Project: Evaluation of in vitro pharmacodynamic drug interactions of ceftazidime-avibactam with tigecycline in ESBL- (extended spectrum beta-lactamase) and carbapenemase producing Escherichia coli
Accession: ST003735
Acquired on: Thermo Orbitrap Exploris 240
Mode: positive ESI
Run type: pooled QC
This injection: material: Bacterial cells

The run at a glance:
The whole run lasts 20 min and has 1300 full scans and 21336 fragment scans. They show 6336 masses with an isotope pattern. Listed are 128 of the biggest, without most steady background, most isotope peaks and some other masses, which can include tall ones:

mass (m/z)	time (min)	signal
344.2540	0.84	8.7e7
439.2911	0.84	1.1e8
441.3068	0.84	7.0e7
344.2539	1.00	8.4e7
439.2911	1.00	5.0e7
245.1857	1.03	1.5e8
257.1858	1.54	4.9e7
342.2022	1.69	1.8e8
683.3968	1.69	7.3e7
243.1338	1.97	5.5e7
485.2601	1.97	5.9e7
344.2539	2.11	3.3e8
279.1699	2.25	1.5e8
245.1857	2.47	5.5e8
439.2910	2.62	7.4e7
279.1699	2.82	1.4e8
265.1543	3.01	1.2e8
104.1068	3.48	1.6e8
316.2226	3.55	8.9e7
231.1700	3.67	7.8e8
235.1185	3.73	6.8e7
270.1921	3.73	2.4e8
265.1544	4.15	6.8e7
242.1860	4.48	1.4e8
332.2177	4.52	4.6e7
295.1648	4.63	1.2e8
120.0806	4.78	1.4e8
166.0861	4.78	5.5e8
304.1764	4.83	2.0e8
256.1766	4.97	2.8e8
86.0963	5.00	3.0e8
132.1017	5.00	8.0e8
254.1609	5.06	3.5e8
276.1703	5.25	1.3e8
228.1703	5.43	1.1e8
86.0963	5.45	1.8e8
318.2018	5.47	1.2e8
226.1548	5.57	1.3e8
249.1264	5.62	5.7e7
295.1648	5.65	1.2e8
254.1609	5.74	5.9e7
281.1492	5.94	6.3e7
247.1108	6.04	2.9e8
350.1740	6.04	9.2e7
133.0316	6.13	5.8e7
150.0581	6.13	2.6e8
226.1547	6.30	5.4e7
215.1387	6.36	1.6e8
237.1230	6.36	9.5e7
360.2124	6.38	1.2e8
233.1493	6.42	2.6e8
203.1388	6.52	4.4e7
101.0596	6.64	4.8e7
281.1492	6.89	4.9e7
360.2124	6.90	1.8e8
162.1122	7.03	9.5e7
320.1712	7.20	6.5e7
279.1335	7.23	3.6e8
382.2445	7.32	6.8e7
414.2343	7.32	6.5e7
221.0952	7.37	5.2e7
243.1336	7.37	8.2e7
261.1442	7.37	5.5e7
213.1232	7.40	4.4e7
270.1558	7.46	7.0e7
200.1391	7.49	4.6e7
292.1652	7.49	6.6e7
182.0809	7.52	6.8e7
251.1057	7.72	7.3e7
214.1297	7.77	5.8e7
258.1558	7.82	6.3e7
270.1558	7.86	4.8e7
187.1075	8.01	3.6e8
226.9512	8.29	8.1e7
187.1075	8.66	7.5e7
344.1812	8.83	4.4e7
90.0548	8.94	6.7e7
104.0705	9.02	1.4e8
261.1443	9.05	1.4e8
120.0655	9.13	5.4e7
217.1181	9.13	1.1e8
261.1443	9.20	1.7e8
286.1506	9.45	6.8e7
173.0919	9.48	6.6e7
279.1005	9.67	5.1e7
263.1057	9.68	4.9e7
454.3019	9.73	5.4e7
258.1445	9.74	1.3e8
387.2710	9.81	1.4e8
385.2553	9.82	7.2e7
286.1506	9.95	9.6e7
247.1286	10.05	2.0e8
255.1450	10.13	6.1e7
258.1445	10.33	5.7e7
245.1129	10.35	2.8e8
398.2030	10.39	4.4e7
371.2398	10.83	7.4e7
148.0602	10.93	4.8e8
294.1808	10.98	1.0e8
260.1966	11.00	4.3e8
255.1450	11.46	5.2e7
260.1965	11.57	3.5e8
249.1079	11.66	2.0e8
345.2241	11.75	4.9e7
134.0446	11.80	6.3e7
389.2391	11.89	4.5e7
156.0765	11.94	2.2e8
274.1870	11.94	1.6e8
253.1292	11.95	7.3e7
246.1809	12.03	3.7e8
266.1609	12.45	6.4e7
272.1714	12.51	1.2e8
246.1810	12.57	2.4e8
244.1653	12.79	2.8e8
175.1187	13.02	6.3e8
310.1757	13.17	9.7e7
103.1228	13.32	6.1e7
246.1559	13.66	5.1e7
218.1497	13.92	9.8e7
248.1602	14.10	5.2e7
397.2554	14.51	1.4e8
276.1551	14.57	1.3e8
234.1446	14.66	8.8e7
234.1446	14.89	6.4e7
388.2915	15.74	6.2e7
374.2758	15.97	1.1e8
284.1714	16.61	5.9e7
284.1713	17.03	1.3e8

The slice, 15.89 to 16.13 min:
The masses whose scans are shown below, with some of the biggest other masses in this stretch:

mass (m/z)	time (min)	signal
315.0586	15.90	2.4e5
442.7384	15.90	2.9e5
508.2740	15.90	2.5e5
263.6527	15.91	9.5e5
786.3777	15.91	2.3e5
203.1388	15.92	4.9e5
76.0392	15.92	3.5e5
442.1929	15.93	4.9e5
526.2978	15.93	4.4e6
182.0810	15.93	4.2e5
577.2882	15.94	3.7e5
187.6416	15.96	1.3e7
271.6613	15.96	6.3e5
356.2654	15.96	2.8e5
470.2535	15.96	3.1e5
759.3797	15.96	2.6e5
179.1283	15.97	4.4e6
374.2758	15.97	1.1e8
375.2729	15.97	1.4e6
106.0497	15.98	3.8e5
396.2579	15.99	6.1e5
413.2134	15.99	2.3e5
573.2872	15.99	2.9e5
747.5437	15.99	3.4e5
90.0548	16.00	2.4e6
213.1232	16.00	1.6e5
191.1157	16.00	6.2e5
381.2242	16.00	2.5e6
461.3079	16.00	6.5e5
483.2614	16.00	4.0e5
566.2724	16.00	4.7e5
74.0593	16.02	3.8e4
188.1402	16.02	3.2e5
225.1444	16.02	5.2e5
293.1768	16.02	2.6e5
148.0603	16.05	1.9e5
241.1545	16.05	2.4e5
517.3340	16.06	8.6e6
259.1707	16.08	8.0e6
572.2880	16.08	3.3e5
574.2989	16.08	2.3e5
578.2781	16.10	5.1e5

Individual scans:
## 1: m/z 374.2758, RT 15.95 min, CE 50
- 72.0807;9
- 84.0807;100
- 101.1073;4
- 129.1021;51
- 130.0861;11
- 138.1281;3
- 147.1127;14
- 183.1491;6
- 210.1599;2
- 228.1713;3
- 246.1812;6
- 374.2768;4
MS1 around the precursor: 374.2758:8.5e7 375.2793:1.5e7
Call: [M+H]+ of C17H35N5O4; a weak lead is lysylvalyllysine, CC(C)C(NC(=O)C(N)CCCCN)C(=O)NC(CCCCN)C(=O)O or something close to it. Class: Polypeptides.
Peak formulas, by exact mass: 374.2768 precursor; 246.1812 C11H24N3O3+; 183.1491 C10H19N2O+; 147.1127 C6H15N2O2+; 130.0861 C6H12NO2+; 129.1021 C6H13N2O+; 101.1073 C5H13N2+; 84.0807 C5H10N+; 72.0807 C4H10N+

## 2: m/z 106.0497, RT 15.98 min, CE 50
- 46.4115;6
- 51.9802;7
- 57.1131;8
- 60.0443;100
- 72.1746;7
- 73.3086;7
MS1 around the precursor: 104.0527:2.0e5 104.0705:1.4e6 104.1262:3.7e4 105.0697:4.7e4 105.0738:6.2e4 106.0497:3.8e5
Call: Ion C3H8NO3+, likely [M+H]+ of C3H7NO3; structure open. This scan alone may not settle the call.
Ranked candidates for C3H7NO3 [M+H]+: SERINE, NC(CO)C(=O)O 0.14; 1-amino-1,3-dihydroxypropan-2-one, NC(O)C(=O)CO 0.05; none of these 0.81
Peak formulas, by exact mass: 60.0443 C2H6NO+

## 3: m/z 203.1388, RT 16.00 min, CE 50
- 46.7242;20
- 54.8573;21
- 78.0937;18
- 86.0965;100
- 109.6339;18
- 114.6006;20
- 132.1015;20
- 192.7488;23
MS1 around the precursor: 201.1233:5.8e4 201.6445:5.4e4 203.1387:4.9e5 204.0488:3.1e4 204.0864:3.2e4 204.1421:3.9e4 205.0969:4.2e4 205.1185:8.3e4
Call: Ion C9H19N2O3+, likely [M+H]+ of C9H18N2O3; structure open. Class: Carboxylic acids and derivatives.
Ranked candidates for C9H18N2O3 [M+H]+: Ala-Leu, CC(C)CC(NC(=O)C(C)N)C(=O)O 0.37; Leu-ala, CC(C)CC(N)C(=O)NC(C)C(=O)O 0.06; Ala-Ile, CCC(C)C(NC(=O)C(C)N)C(=O)O 0.06; none of these 0.51
Peak formulas, by exact mass: 132.1015 C6H14NO2+; 86.0965 C5H12N+

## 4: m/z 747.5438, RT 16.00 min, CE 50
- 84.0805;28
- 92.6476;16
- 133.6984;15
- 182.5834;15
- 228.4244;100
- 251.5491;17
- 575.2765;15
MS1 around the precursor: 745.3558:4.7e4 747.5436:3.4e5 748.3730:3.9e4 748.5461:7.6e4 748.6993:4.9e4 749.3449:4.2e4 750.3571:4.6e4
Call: Elutes with scan 1, and the two masses fit one molecule, C17H35N5O4, as [M+H]+ there and [2M+H]+ here. That would make the ion C34H71N10O8+.

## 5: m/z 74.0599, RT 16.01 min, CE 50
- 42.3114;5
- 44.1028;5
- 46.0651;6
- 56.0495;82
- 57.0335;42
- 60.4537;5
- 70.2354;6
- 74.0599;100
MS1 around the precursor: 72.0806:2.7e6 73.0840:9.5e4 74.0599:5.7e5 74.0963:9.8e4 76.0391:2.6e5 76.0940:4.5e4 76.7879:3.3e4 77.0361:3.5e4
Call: Ion C3H8NO+, likely [M+H]+ of C3H7NO; structure open.
Ranked candidates for C3H7NO [M+H]+: Aminoacetone, CC(=O)CN 0.39; Propanamide, CCC(N)=O 0.09; 2-aminoprop-2-en-1-ol, C=C(N)CO 0.03; none of these 0.49
Peak formulas, by exact mass: 74.0599 precursor; 57.0335 C3H5O+; 56.0495 C3H6N+; 46.0651 C2H8N+

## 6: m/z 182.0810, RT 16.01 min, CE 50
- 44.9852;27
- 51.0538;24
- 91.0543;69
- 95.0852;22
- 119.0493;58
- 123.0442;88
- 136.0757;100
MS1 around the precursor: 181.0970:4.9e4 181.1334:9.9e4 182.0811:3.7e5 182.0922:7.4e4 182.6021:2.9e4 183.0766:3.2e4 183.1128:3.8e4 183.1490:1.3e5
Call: Likely Tyrosine, NC(Cc1ccc(O)cc1)C(=O)O (C9H11NO3, [M+H]+). Class: Carboxylic acids and derivatives.
Ranked candidates for C9H11NO3 [M+H]+: Tyrosine, NC(Cc1ccc(O)cc1)C(=O)O 0.89; none of these 0.11
Peak formulas, by exact mass: 136.0757 C8H10NO+ tyrosine immonium; 123.0442 C7H7O2+; 119.0493 C8H7O+; 95.0852 C7H11+; 91.0543 C7H7+ benzyl/tropylium

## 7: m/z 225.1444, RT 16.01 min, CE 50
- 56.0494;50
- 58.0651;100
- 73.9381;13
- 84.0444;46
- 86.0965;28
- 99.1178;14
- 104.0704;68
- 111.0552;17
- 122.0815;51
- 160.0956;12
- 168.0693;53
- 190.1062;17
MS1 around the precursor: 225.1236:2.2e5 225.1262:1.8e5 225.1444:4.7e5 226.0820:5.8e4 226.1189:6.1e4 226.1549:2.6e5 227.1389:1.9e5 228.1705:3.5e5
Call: Mass differences fit H2O + NH3 to 190.1062. Low-mass fragments fit 122.0815 C4H12NO3+, 104.0704 C4H10NO2+, 86.0965 C5H12N+, 58.0651 C3H8N+. Commonly read as 86.0965 (leucine or isoleucine immonium), though other structures fit.

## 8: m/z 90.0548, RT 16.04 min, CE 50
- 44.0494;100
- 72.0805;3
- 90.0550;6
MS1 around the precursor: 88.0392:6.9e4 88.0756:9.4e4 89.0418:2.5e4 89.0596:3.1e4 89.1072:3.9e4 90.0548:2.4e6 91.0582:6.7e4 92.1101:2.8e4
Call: [M+H]+ of C3H7NO2; best candidate, uncertain: Alanine, CC(N)C(=O)O. Class: Carboxylic acids and derivatives.
Ranked candidates for C3H7NO2 [M+H]+: Alanine, CC(N)C(=O)O 0.51; Sarcosine, CNCC(=O)O 0.13; none of these 0.36
Peak formulas, by exact mass: 90.0550 precursor; 44.0494 C2H6N+

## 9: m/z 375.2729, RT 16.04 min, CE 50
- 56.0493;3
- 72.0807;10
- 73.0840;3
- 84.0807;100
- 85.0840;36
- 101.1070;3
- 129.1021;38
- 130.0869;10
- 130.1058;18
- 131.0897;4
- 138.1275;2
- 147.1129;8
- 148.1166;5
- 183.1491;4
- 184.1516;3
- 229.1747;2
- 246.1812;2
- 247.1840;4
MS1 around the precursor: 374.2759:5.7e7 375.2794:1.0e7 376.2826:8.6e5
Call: Low-mass fragments fit 147.1129 C6H15N2O2+, 129.1021 C6H13N2O+, 84.0807 C5H10N+, 72.0807 C4H10N+. Commonly read as 84.0807 (lysine or pipecolate immonium), though other structures fit. The spectrum may be mixed.

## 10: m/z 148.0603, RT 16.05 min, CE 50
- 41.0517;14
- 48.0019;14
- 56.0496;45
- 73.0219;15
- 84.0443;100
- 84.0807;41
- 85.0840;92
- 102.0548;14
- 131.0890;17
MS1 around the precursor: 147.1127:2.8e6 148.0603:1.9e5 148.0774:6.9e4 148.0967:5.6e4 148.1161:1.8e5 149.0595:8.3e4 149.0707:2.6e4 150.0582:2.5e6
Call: The ion is C5H10NO4+. Possibly formed in the source. The spectrum may be mixed.

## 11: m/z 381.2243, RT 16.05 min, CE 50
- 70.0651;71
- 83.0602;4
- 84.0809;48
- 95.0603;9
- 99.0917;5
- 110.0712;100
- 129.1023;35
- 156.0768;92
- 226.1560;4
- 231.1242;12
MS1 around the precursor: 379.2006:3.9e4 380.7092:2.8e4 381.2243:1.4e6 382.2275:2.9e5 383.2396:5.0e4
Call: [M+H]+ of C17H28N6O4; a weak lead is NCCCCC(NC(=O)C1CCCN1)C(=O)NC(Cc1cnc[nH]1)C(=O)O or something close to it. Class: Polypeptides.
Peak formulas, by exact mass: 231.1242 C12H15N4O+; 156.0768 C6H10N3O2+; 129.1023 C6H13N2O+; 110.0712 C5H8N3+; 99.0917 C5H11N2+; 95.0603 C5H7N2+; 84.0809 C5H10N+; 70.0651 C4H8N+

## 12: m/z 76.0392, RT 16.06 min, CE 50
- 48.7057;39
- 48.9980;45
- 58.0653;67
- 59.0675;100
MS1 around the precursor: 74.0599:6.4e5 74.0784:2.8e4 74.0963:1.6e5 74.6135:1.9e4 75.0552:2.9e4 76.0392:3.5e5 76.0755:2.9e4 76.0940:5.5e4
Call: Tentative composition C2H6NO2+. Some main peaks are unassigned, so the spectrum may be mixed.

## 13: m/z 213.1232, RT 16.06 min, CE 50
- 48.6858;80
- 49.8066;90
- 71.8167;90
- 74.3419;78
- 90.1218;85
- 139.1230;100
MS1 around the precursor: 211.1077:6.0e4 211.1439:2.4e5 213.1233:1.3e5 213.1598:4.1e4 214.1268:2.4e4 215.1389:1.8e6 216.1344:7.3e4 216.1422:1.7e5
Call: The ion is C10H17N2O3+. This scan alone may not settle the call. Some main peaks are unassigned, so the spectrum may be mixed.

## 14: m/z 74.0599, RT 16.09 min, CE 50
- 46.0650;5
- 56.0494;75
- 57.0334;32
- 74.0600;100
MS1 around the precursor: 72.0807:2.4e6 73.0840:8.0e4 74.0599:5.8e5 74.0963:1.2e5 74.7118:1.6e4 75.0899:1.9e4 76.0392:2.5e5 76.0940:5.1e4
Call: Ion C3H8NO+, likely [M+H]+ of C3H7NO; structure open.
Ranked candidates for C3H7NO [M+H]+: Aminoacetone, CC(=O)CN 0.39; Propanamide, CCC(N)=O 0.09; 2-aminoprop-2-en-1-ol, C=C(N)CO 0.03; none of these 0.49
Peak formulas, by exact mass: 74.0600 precursor; 57.0334 C3H5O+; 56.0494 C3H6N+; 46.0650 C2H8N+

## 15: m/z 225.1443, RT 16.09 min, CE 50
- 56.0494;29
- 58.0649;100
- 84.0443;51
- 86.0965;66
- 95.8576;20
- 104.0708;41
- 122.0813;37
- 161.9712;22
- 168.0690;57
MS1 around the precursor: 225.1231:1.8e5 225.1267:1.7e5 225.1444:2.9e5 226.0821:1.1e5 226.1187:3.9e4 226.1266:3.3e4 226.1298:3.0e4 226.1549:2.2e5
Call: Low-mass fragments fit 122.0813 C4H12NO3+, 104.0708 C4H10NO2+, 86.0965 C5H12N+, 58.0649 C3H8N+. Commonly read as 86.0965 (leucine or isoleucine immonium), though other structures fit. The spectrum may be mixed.

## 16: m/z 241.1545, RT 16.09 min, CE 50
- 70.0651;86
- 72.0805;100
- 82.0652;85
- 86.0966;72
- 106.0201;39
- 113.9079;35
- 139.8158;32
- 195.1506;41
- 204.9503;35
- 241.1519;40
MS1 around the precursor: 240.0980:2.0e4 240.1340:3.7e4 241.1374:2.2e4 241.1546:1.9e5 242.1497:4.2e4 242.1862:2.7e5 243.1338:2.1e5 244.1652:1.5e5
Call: Ion C12H21N2O3+, likely [M+H]+ of C12H20N2O3; structure open. Class: Carboxylic acids and derivatives.
Peak formulas, by exact mass: 241.1519 precursor; 86.0966 C5H12N+; 82.0652 C5H8N+; 72.0805 C4H10N+; 70.0651 C4H8N+

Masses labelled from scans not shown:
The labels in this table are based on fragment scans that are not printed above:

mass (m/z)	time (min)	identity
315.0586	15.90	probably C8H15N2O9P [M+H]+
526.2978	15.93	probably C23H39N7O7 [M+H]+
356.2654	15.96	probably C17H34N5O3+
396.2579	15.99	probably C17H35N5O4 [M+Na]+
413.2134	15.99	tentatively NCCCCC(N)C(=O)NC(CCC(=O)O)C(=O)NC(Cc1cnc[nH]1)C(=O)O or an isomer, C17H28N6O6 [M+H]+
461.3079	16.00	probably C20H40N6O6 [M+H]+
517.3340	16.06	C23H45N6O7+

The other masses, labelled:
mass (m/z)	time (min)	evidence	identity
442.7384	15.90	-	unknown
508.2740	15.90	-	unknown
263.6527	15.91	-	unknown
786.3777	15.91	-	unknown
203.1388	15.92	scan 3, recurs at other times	probably C9H18N2O3 [M+H]+ (perhaps background, or a peak's tail)
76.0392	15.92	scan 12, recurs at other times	tentatively C2H6NO2+ (the spectrum may be mixed) (perhaps background, or a peak's tail)
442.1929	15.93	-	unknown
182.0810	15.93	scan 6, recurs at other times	likely Tyrosine, C9H11NO3 [M+H]+ (perhaps background, or a peak's tail)
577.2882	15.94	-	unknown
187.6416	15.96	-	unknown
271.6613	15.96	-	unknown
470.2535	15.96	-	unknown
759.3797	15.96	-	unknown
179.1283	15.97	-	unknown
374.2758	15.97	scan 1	tentatively lysylvalyllysine or an isomer, C17H35N5O4 [M+H]+
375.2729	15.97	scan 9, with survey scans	probably an isotope peak of 374.2758
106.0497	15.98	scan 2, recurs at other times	probably C3H7NO3 [M+H]+ (perhaps background, or a peak's tail)
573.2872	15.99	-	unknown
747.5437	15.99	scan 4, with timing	probably [2M+H]+ of the molecule that gives 374.2758 (tentatively lysylvalyllysine or an isomer)
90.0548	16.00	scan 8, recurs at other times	tentatively Alanine, C3H7NO2 [M+H]+ (perhaps background, or a peak's tail)
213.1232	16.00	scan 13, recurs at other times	probably C10H17N2O3+ (the spectrum may be mixed) (perhaps background, or a peak's tail)
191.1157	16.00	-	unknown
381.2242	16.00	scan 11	tentatively NCCCCC(NC(=O)C1CCCN1)C(=O)NC(Cc1cnc[nH]1)C(=O)O or an isomer, C17H28N6O4 [M+H]+
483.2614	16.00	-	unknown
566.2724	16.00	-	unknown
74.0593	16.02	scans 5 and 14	probably C3H7NO [M+H]+
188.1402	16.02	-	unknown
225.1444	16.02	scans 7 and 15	unknown
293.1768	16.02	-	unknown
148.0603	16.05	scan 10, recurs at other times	probably C5H10NO4+ (the spectrum may be mixed) (perhaps background, or a peak's tail)
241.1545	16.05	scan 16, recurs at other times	probably C12H20N2O3 [M+H]+ (perhaps background, or a peak's tail)
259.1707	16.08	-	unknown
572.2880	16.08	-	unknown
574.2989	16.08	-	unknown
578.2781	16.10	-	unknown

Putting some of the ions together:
- At 15.97 min, 2 masses probably come from one molecule, tentatively lysylvalyllysine or an isomer (C17H35N5O4): 374.2758 [M+H]+ and 747.5437 [2M+H]+.